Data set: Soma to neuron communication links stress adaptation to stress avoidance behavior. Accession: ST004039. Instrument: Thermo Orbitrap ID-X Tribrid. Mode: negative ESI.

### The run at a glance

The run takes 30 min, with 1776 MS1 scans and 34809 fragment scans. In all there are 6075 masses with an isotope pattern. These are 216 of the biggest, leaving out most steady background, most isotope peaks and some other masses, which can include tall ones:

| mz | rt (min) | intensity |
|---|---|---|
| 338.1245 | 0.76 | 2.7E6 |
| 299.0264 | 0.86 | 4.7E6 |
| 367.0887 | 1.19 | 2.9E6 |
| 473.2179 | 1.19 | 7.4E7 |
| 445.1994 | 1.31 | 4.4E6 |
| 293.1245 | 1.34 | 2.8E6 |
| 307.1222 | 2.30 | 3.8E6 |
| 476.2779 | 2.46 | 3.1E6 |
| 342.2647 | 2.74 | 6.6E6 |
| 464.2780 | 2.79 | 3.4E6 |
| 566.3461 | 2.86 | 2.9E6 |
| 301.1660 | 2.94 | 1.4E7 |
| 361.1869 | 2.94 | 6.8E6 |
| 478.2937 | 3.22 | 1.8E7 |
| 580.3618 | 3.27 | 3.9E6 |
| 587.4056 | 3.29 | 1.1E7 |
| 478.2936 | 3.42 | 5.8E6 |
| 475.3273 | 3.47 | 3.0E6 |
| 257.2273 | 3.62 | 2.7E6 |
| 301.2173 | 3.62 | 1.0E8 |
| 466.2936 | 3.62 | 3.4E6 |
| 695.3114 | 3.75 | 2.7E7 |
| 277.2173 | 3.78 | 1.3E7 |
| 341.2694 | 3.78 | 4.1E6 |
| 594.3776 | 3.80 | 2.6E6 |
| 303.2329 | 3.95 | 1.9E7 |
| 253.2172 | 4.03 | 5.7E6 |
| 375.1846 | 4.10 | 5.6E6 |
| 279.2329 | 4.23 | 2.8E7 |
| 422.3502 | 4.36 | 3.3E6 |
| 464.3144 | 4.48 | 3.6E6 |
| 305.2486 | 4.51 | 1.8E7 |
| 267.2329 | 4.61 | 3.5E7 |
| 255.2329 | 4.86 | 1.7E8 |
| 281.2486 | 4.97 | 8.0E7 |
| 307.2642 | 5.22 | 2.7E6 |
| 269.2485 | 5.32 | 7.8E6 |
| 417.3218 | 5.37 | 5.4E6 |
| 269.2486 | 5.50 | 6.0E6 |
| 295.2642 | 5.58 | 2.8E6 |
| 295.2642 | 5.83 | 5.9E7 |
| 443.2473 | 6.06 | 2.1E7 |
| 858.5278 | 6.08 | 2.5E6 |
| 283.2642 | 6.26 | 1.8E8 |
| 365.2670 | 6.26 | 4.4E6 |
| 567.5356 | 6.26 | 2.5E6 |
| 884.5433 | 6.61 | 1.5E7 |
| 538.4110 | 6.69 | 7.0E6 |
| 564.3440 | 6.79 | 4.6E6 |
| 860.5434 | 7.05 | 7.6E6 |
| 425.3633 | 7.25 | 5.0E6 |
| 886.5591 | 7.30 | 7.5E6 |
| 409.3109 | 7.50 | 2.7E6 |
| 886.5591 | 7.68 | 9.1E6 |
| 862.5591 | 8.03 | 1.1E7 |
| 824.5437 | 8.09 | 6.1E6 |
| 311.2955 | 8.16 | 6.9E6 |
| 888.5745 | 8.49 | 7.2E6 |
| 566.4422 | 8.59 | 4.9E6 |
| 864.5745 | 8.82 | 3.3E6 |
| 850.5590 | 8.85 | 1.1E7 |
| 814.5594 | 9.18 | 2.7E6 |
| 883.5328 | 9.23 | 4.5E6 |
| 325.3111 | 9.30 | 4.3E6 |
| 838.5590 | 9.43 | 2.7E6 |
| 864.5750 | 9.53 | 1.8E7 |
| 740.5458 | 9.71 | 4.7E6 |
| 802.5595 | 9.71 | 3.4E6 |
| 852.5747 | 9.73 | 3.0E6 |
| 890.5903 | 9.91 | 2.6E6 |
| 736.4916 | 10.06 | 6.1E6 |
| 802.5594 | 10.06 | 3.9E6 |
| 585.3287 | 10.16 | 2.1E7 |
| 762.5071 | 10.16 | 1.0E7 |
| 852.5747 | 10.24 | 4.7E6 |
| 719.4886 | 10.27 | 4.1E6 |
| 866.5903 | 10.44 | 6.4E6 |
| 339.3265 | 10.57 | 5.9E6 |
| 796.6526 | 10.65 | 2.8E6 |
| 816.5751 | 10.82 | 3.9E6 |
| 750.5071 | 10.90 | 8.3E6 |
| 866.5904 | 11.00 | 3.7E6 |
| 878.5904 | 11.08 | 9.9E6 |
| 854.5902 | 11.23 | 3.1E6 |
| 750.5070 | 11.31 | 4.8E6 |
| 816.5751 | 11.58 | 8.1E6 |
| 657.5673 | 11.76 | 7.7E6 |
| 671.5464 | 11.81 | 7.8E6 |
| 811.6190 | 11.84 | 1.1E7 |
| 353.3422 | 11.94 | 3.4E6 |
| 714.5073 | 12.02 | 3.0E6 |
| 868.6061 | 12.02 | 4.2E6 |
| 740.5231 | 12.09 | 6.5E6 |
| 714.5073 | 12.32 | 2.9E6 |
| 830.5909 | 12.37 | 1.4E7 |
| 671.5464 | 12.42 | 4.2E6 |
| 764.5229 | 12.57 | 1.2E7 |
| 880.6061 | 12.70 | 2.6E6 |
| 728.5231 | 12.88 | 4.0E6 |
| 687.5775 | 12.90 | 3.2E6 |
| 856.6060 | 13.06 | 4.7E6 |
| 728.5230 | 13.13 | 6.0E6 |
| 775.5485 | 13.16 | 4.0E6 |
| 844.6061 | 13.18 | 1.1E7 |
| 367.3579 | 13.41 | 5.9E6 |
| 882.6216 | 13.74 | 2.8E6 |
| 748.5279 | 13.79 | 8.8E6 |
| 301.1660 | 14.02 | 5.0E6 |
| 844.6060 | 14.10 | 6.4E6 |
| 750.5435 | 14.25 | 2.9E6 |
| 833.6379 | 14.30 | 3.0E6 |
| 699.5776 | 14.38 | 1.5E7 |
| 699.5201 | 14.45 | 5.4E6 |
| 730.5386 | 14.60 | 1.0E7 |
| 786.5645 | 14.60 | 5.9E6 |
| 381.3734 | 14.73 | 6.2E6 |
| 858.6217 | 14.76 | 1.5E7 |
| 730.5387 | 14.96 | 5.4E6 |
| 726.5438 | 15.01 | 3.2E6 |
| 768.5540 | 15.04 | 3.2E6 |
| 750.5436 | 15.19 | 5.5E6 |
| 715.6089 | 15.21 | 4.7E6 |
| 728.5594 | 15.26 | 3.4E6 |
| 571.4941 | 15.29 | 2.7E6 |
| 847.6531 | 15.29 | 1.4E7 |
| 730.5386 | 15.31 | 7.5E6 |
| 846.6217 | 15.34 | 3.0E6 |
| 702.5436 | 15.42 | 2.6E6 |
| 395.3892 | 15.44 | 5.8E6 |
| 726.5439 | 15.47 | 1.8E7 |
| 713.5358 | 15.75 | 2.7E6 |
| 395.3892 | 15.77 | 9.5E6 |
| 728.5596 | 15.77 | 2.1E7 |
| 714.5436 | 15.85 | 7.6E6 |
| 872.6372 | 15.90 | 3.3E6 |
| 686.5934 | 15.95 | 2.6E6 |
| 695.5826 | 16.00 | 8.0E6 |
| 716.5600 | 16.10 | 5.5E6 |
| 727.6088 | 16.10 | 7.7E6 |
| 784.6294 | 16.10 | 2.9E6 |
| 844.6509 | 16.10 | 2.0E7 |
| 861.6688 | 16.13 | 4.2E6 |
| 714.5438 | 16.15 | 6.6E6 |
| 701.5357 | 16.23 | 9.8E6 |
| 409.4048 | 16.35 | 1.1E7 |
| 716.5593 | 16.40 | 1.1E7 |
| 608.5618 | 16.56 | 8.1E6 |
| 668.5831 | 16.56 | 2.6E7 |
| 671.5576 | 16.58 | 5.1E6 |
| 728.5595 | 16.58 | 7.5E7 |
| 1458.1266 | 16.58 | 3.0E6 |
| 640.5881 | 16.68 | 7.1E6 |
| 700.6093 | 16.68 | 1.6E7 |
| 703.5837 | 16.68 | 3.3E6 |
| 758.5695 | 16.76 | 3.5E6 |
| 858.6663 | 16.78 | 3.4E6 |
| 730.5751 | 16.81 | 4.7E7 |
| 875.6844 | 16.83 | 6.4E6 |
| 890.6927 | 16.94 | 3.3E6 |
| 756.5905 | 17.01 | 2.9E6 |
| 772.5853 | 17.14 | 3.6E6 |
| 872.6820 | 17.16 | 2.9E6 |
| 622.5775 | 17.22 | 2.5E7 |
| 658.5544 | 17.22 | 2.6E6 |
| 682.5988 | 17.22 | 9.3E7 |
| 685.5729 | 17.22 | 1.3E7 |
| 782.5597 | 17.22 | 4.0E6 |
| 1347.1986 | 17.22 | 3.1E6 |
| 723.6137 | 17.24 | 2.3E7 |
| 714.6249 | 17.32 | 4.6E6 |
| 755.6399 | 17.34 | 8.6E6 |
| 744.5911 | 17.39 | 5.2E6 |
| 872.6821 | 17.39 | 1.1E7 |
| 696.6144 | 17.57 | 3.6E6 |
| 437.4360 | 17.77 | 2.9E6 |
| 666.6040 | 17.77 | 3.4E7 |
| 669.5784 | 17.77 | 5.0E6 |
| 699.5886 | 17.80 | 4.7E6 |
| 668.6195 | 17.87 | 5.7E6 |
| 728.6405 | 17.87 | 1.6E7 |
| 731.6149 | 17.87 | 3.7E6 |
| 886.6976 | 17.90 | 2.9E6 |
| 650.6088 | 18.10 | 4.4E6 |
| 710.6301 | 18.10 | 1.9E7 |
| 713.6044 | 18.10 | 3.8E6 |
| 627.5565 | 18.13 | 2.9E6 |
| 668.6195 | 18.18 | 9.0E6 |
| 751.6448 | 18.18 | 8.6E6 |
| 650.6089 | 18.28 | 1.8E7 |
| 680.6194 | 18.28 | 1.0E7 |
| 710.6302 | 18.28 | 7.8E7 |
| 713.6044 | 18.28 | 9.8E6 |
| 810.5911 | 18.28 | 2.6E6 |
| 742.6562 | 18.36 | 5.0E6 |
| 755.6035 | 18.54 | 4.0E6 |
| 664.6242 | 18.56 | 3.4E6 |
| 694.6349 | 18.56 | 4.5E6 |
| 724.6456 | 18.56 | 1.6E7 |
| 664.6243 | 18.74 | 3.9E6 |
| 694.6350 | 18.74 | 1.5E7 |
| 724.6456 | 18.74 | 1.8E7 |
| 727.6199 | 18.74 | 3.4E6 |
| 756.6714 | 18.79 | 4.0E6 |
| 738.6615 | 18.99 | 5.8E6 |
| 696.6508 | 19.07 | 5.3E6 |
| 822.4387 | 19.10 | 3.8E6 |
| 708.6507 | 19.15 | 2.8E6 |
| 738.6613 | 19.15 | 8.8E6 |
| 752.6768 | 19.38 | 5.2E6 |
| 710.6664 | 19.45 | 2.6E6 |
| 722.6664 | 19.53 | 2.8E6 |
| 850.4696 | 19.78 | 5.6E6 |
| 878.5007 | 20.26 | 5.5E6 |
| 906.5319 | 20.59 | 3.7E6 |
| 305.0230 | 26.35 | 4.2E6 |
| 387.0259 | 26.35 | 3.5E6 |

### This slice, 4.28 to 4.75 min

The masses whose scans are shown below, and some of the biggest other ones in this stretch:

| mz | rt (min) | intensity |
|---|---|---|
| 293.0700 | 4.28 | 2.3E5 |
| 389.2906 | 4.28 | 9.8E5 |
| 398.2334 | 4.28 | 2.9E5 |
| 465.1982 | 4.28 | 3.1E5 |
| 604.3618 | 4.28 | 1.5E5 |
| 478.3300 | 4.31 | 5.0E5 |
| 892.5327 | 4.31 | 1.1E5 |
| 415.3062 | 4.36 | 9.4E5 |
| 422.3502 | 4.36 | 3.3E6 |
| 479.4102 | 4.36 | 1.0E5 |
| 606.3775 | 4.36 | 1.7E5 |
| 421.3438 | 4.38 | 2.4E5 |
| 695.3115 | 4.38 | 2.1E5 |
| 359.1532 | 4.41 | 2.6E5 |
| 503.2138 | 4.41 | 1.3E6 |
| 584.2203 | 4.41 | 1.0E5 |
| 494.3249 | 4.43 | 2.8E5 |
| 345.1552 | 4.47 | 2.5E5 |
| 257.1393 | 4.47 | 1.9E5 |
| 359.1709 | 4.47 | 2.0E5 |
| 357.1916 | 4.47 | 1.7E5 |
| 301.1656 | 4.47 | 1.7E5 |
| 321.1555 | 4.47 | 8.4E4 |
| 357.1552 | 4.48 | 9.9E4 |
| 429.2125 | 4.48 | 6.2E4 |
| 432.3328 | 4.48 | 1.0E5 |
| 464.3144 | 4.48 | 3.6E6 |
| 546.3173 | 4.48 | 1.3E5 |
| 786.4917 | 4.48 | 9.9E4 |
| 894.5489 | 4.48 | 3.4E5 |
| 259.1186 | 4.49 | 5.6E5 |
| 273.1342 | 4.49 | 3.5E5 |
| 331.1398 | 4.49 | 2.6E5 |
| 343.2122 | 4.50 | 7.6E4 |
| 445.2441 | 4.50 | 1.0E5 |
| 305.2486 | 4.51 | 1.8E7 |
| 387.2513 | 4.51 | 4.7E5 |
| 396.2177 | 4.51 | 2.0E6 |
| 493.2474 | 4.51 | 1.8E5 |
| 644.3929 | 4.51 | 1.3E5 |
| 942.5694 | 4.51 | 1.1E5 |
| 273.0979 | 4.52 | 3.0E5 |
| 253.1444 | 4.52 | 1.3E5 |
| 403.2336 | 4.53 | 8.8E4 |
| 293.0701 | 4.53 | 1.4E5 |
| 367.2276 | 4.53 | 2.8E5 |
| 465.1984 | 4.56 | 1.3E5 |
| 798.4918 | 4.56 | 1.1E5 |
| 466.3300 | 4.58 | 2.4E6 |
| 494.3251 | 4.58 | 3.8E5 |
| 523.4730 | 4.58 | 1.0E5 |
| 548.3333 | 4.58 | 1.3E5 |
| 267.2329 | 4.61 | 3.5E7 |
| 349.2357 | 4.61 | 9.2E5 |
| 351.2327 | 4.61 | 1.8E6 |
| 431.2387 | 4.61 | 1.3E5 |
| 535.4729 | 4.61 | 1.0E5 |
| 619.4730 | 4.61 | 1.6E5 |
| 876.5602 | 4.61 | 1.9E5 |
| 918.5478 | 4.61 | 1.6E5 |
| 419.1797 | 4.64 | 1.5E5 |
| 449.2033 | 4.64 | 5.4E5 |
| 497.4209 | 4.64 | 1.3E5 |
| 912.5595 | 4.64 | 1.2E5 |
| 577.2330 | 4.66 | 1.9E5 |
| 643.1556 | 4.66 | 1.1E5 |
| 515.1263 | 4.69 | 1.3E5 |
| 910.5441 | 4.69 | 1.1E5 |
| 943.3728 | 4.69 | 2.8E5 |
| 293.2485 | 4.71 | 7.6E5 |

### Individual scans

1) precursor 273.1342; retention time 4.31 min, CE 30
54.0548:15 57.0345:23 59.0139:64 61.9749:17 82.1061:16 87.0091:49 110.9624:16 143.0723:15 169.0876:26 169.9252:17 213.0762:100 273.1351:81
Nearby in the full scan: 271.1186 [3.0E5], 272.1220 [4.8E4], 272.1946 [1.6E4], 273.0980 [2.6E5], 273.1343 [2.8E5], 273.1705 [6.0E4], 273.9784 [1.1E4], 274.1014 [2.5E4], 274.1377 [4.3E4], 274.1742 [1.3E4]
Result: Composition C13H21O6-; not identified further. (p = 1.00).
Annotated peaks: 273.1351: C13H21O6- (precursor); 213.0762: C10H13O5-; 169.0876: C9H13O3-; 143.0723: C7H11O3-; 87.0091: C3H3O3-; 59.0139: C2H3O2-; 57.0345: C3H5O-

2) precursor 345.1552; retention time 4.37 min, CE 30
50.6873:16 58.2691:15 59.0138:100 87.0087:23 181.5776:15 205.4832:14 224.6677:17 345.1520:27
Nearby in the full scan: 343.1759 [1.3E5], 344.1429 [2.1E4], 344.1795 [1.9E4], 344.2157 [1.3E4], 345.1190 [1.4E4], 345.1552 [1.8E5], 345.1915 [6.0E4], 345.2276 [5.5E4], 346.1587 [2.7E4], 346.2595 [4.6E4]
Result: Best ion formula, uncertain: C16H25O8-. This scan alone may not settle the call. (p = 0.89).
Annotated peaks: 345.1520: C16H25O8- (precursor); 87.0087: C3H3O3-; 59.0138: C2H3O2-

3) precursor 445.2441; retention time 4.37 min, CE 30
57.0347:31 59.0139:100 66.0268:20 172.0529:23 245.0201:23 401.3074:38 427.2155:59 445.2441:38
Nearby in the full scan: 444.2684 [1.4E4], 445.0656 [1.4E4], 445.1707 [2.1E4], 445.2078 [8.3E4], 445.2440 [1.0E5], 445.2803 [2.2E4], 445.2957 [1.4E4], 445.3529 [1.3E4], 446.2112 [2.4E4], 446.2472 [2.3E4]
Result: Best ion formula, uncertain: C22H37O9-. This scan alone may not settle the call. (p = 0.74) The spectrum may be mixed.
Annotated peaks: 445.2441: C22H37O9- (precursor); 172.0529: C11H8O2-•; 59.0139: C2H3O2-; 57.0347: C3H5O-

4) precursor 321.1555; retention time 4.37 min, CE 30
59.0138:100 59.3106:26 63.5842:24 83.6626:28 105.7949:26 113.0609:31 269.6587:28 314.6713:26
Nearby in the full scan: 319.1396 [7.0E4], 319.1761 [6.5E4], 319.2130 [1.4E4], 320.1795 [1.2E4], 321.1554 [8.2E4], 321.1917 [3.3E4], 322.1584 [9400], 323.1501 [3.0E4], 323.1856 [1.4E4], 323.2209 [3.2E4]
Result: Best ion formula, uncertain: C14H25O8-. Much of the strong signal is not assigned to this ion.

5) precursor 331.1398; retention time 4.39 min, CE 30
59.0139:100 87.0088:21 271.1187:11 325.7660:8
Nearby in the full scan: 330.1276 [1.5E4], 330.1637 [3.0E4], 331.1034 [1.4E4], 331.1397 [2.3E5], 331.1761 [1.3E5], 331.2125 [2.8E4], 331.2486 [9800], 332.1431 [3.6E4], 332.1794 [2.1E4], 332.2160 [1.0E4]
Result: Composition C15H23O8-; not identified further. (p = 0.99).
Annotated peaks: 271.1187: C13H19O6-; 87.0088: C3H3O3-; 59.0139: C2H3O2-

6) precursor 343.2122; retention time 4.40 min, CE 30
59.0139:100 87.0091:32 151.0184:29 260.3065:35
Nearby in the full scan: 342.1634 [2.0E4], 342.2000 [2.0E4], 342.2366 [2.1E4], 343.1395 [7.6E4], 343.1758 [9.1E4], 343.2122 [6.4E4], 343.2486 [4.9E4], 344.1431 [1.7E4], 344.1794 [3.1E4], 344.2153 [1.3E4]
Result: Composition C18H31O6-; not identified further. (p = 0.97).
Annotated peaks: 87.0091: C3H3O3-; 59.0139: C2H3O2-

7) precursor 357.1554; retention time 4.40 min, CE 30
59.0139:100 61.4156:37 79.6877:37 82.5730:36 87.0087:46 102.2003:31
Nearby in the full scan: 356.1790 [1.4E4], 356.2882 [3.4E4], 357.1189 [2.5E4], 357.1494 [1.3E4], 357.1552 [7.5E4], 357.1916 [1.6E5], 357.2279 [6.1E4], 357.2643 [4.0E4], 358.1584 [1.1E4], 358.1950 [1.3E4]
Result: Composition C17H25O8-; not identified further. (p = 0.97) The spectrum may be mixed.
Annotated peaks: 87.0087: C3H3O3-; 59.0139: C2H3O2-

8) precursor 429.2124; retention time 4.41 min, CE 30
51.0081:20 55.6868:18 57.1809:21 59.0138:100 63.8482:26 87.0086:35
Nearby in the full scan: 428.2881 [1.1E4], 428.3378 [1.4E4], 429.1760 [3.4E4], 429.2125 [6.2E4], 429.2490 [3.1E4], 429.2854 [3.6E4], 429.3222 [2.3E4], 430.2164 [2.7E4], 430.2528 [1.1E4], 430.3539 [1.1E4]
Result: Best ion formula, uncertain: C21H33O9-. (p = 0.78) The spectrum may be mixed.
Annotated peaks: 87.0086: C3H3O3-; 59.0138: C2H3O2-

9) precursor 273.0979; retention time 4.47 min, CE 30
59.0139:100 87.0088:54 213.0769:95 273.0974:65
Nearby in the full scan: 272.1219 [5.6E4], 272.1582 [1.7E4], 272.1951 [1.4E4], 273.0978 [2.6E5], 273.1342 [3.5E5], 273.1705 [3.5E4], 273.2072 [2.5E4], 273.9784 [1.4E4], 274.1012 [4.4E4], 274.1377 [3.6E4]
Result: Composition C12H17O7-; not identified further. (p = 0.99).
Annotated peaks: 273.0974: C12H17O7- (precursor); 213.0769: C10H13O5-; 87.0088: C3H3O3-; 59.0139: C2H3O2-

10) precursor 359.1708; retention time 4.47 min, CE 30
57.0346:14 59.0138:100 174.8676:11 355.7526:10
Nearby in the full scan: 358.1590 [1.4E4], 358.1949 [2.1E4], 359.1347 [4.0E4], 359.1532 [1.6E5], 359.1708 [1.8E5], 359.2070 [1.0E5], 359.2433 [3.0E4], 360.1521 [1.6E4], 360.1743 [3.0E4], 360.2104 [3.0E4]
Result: Composition C17H27O8-; not identified further. (p = 0.94).
Annotated peaks: 59.0138: C2H3O2-; 57.0346: C3H5O-

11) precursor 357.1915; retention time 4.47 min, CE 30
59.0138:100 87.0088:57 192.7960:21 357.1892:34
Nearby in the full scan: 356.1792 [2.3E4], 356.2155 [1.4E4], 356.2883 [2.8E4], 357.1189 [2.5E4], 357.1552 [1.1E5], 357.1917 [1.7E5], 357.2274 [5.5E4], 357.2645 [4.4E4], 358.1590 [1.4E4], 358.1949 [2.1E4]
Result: Composition C18H29O7-; not identified further. (p = 0.90).
Annotated peaks: 357.1892: C18H29O7- (precursor); 87.0088: C3H3O3-; 59.0138: C2H3O2-

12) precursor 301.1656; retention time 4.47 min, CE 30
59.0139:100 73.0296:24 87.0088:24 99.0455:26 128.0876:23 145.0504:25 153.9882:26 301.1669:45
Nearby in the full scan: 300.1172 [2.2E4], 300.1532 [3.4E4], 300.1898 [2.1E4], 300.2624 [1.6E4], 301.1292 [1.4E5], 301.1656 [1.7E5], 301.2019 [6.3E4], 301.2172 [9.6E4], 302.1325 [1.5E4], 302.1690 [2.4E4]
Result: Composition C15H25O6-; not identified further. (p = 0.99).
Annotated peaks: 301.1669: C15H25O6- (precursor); 145.0504: C6H9O4-; 99.0455: C5H7O2-; 87.0088: C3H3O3-; 73.0296: C3H5O2-; 59.0139: C2H3O2-

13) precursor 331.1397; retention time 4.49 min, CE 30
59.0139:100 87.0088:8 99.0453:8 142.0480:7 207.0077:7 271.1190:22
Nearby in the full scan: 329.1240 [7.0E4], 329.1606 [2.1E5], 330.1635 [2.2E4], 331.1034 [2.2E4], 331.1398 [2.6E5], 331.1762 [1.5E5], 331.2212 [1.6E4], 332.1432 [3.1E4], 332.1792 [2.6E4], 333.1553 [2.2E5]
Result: Composition C15H23O8-; not identified further. (p = 0.99).
Annotated peaks: 271.1190: C13H19O6-; 99.0453: C5H7O2-; 87.0088: C3H3O3-; 59.0139: C2H3O2-

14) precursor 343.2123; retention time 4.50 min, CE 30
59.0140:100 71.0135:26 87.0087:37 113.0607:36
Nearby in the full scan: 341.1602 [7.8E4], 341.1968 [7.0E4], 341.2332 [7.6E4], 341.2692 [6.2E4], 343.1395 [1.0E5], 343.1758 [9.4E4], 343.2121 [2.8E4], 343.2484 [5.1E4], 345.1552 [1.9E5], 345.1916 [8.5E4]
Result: Composition C18H31O6-; not identified further. (p = 0.99).
Annotated peaks: 113.0607: C6H9O2-; 87.0087: C3H3O3-; 71.0135: C3H3O2-; 59.0140: C2H3O2-

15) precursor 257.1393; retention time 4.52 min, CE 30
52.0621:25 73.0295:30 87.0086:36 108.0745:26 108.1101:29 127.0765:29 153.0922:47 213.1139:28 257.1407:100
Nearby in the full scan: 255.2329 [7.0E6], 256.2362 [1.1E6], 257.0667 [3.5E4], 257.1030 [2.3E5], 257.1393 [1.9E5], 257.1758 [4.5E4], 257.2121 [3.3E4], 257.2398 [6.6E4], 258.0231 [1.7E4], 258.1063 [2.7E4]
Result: Composition C13H21O5-; not identified further. (p = 0.96).
Annotated peaks: 257.1407: C13H21O5- (precursor); 213.1139: C11H17O4-; 153.0922: C9H13O2-; 127.0765: C7H11O2-; 87.0086: C3H3O3-; 73.0295: C3H5O2-

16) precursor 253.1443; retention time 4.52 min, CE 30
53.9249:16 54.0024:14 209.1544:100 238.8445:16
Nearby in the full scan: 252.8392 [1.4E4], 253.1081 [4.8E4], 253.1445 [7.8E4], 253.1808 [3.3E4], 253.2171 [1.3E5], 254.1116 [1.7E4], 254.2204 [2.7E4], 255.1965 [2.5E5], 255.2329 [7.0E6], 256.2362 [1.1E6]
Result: Composition C14H21O4-; not identified further. (p = 1.00).
Annotated peaks: 209.1544: C13H21O2-

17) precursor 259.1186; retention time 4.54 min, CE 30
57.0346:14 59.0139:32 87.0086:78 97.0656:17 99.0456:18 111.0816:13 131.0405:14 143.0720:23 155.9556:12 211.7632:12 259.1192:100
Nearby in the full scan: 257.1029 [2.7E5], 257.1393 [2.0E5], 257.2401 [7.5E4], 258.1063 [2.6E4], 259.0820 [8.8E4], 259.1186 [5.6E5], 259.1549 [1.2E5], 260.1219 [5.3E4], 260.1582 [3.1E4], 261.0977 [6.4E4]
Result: Composition C12H19O6-; not identified further. (p = 1.00).
Annotated peaks: 259.1192: C12H19O6- (precursor); 143.0720: C7H11O3-; 111.0816: C7H11O-; 99.0456: C5H7O2-; 97.0656: C6H9O-; 87.0086: C3H3O3-; 59.0139: C2H3O2-; 57.0346: C3H5O-

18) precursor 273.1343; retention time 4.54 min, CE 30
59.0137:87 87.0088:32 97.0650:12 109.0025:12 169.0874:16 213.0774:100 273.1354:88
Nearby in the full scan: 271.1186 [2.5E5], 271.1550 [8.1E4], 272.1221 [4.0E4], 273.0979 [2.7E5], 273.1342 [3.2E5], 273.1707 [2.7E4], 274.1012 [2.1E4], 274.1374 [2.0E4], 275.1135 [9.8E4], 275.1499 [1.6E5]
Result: Composition C13H21O6-; not identified further. (p = 1.00).
Annotated peaks: 273.1354: C13H21O6- (precursor); 213.0774: C10H13O5-; 169.0874: C9H13O3-; 97.0650: C6H9O-; 87.0088: C3H3O3-; 59.0137: C2H3O2-

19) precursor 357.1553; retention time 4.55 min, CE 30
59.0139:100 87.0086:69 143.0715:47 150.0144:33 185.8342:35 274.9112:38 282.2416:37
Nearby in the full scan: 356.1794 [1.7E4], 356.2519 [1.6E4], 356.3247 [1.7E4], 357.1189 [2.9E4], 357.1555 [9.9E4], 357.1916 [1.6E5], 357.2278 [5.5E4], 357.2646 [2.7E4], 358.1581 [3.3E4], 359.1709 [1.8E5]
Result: Composition C17H25O8-; not identified further. (p = 0.96).
Annotated peaks: 143.0715: C7H11O3-; 87.0086: C3H3O3-; 59.0139: C2H3O2-

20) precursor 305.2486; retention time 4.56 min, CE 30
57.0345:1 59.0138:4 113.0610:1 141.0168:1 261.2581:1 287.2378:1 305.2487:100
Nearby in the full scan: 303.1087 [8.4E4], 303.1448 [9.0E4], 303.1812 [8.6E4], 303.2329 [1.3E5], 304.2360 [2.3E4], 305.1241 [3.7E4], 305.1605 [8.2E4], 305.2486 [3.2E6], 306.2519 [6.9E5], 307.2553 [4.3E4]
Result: Composition C20H33O2-; not identified further. (p = 0.96).
Annotated peaks: 305.2487: C20H33O2- (precursor); 287.2378: C20H31O-; 261.2581: C19H33-; 113.0610: C6H9O2-; 59.0138: C2H3O2-; 57.0345: C3H5O-

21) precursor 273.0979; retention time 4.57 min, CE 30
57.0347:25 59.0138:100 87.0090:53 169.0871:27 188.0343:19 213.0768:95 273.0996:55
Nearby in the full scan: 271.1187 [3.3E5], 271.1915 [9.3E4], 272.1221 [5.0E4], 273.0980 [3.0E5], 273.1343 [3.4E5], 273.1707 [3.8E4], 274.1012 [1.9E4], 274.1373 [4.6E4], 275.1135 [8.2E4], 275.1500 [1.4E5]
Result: Composition C12H17O7-; not identified further. (p = 0.99).
Annotated peaks: 273.0996: C12H17O7- (precursor); 213.0768: C10H13O5-; 169.0871: C9H13O3-; 87.0090: C3H3O3-; 59.0138: C2H3O2-; 57.0347: C3H5O-

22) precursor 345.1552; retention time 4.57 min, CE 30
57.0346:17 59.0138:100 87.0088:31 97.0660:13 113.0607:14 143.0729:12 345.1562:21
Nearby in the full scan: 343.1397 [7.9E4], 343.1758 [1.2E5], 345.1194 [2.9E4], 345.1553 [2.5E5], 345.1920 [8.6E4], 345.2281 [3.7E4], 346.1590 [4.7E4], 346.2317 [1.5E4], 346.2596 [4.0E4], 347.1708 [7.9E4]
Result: Composition C16H25O8-; not identified further. (p = 0.97).
Annotated peaks: 345.1562: C16H25O8- (precursor); 113.0607: C6H9O2-; 97.0660: C6H9O-; 87.0088: C3H3O3-; 59.0138: C2H3O2-; 57.0346: C3H5O-

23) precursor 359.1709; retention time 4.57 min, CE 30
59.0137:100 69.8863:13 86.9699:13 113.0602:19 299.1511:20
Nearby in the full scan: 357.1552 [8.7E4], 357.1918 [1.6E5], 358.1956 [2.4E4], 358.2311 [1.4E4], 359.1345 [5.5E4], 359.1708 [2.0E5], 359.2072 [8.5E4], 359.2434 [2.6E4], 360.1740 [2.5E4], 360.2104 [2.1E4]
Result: Composition C17H27O8-; not identified further. (p = 0.90).
Annotated peaks: 113.0602: C6H9O2-; 59.0137: C2H3O2-

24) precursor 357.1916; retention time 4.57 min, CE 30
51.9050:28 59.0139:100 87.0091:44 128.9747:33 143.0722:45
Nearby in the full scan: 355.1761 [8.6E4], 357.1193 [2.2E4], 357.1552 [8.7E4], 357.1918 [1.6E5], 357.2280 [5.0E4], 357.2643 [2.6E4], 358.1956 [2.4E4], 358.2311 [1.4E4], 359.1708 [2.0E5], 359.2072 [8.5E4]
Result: Composition C18H29O7-; not identified further. (p = 0.93).
Annotated peaks: 143.0722: C7H11O3-; 87.0091: C3H3O3-; 59.0139: C2H3O2-

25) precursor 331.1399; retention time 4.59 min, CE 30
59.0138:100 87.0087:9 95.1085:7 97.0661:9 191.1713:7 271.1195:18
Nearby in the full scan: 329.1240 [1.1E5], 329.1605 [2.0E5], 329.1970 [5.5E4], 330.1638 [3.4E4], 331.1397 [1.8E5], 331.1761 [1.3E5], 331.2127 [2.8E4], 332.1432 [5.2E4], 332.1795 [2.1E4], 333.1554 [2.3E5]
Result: Composition C15H23O8-; not identified further. (p = 0.99).
Annotated peaks: 271.1195: C13H19O6-; 97.0661: C6H9O-; 87.0087: C3H3O3-; 59.0138: C2H3O2-

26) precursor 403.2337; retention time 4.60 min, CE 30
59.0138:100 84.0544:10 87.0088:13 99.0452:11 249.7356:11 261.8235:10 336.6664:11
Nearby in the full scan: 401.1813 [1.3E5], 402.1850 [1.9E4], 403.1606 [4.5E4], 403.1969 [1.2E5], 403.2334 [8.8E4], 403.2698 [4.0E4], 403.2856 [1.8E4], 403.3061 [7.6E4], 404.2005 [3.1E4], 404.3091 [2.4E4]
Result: Composition C20H35O8-; not identified further. (p = 0.99).
Annotated peaks: 99.0452: C5H7O2-; 87.0088: C3H3O3-; 59.0138: C2H3O2-

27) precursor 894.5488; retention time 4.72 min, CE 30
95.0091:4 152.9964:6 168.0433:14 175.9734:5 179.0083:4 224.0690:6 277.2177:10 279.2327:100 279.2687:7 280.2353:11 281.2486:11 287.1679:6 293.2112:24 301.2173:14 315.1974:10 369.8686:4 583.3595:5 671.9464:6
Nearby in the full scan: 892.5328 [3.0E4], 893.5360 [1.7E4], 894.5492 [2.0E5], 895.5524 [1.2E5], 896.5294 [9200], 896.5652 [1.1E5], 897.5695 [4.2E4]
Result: [M+CH3COO]- of C46H78NO10P; a weak lead is CCCCCC=CCC=CCC=CC=CC(O)CCCC(=O)OC(COC(=O)CCCCCCCCc1oc(CCC)c(C)c1C)COP(=O)([O-])OCC[N+](C)(C)C or something close to it. (p = 0.52). Likely class: Glycerophospholipids. This scan alone may not settle the call.
Annotated peaks: 315.1974: C20H27O3-; 301.2173: C20H29O2-; 293.2112: C18H29O3-; 281.2486: C18H33O2-; 279.2687: C19H35O-; 279.2327: C18H31O2-; 277.2177: C18H29O2-; 224.0690: C7H15NO5P-; 168.0433: C4H11NO4P-; 152.9964: C3H6O5P-

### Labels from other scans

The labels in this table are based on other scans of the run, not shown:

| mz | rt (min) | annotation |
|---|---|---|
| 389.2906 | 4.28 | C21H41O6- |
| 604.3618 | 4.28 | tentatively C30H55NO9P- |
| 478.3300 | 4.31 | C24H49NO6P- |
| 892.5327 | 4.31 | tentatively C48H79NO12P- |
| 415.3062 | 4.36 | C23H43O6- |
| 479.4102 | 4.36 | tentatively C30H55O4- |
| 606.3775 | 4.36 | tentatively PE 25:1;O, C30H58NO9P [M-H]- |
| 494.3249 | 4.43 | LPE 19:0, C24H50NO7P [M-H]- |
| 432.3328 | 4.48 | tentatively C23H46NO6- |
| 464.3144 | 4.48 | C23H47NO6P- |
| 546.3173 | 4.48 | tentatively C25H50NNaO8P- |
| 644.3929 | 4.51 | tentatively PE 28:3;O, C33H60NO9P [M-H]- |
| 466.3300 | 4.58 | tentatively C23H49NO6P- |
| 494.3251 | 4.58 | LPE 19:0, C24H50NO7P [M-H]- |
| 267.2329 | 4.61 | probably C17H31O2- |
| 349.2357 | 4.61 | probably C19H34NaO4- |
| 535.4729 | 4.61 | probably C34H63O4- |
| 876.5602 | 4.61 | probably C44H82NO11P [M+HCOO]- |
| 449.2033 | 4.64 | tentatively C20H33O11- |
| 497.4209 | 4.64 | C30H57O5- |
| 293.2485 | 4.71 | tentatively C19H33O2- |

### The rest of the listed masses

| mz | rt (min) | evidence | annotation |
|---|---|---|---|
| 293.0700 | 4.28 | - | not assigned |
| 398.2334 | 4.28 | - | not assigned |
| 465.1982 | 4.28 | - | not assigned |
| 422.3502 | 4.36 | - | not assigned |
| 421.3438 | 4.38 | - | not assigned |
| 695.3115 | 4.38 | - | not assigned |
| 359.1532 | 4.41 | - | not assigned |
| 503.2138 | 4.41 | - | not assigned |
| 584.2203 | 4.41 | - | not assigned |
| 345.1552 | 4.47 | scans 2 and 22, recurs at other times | tentatively C16H25O8- (perhaps background, or a peak's tail) |
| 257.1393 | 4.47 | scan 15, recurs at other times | C13H21O5- (perhaps background, or a peak's tail) |
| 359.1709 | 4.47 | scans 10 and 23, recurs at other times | C17H27O8- (perhaps background, or a peak's tail) |
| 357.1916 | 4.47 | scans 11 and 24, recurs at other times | C18H29O7- (perhaps background, or a peak's tail) |
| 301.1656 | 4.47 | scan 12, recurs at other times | C15H25O6- (perhaps background, or a peak's tail) |
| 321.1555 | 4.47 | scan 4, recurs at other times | tentatively C14H25O8- (the spectrum may be mixed) (perhaps background, or a peak's tail) |
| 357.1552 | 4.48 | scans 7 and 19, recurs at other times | C17H25O8- (the spectrum may be mixed) (perhaps background, or a peak's tail) |
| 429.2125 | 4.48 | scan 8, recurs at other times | tentatively C21H33O9- (the spectrum may be mixed) (perhaps background, or a peak's tail) |
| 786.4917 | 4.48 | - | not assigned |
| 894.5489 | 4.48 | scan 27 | tentatively CCCCCC=CCC=CCC=CC=CC(O)CCCC(=O)OC(COC(=O)CCCCCCCCc1oc(CCC)c(C)c1C)COP(=O)([O-])OCC[N+](C)(C)C or an isomer, C46H78NO10P [M+CH3COO]- |
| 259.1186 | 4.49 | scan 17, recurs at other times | C12H19O6- (perhaps background, or a peak's tail) |
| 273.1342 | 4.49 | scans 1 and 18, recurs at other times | C13H21O6- (perhaps background, or a peak's tail) |
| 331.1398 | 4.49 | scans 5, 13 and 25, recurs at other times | C15H23O8- (perhaps background, or a peak's tail) |
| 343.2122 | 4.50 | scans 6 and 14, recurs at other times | C18H31O6- (perhaps background, or a peak's tail) |
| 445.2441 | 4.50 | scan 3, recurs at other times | tentatively C22H37O9- (the spectrum may be mixed) (perhaps background, or a peak's tail) |
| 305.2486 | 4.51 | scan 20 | C20H33O2- |
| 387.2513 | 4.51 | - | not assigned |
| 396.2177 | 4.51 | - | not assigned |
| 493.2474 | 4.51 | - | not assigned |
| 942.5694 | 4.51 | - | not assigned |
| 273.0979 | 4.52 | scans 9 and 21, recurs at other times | C12H17O7- (perhaps background, or a peak's tail) |
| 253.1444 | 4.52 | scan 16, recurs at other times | C14H21O4- (perhaps background, or a peak's tail) |
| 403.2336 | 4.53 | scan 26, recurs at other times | C20H35O8- (perhaps background, or a peak's tail) |
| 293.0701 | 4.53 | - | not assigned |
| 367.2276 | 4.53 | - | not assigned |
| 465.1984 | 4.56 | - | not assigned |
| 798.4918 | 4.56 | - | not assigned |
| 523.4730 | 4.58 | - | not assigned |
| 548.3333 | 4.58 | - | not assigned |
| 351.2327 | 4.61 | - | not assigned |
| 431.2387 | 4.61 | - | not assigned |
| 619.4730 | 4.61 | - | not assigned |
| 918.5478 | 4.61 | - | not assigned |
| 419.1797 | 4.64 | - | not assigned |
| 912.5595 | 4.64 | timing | probably [M-H+CH3COONa]- of the molecule that gives 876.5602 (C44H82NO11P) |
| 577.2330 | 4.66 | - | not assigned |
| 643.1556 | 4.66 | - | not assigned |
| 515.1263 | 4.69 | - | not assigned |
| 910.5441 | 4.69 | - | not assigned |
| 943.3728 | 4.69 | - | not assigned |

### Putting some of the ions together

- At 4.61 min, 2 masses probably come from one molecule, C44H82NO11P: 876.5602 [M+HCOO]- and 912.5595 [M-H+CH3COONa]-.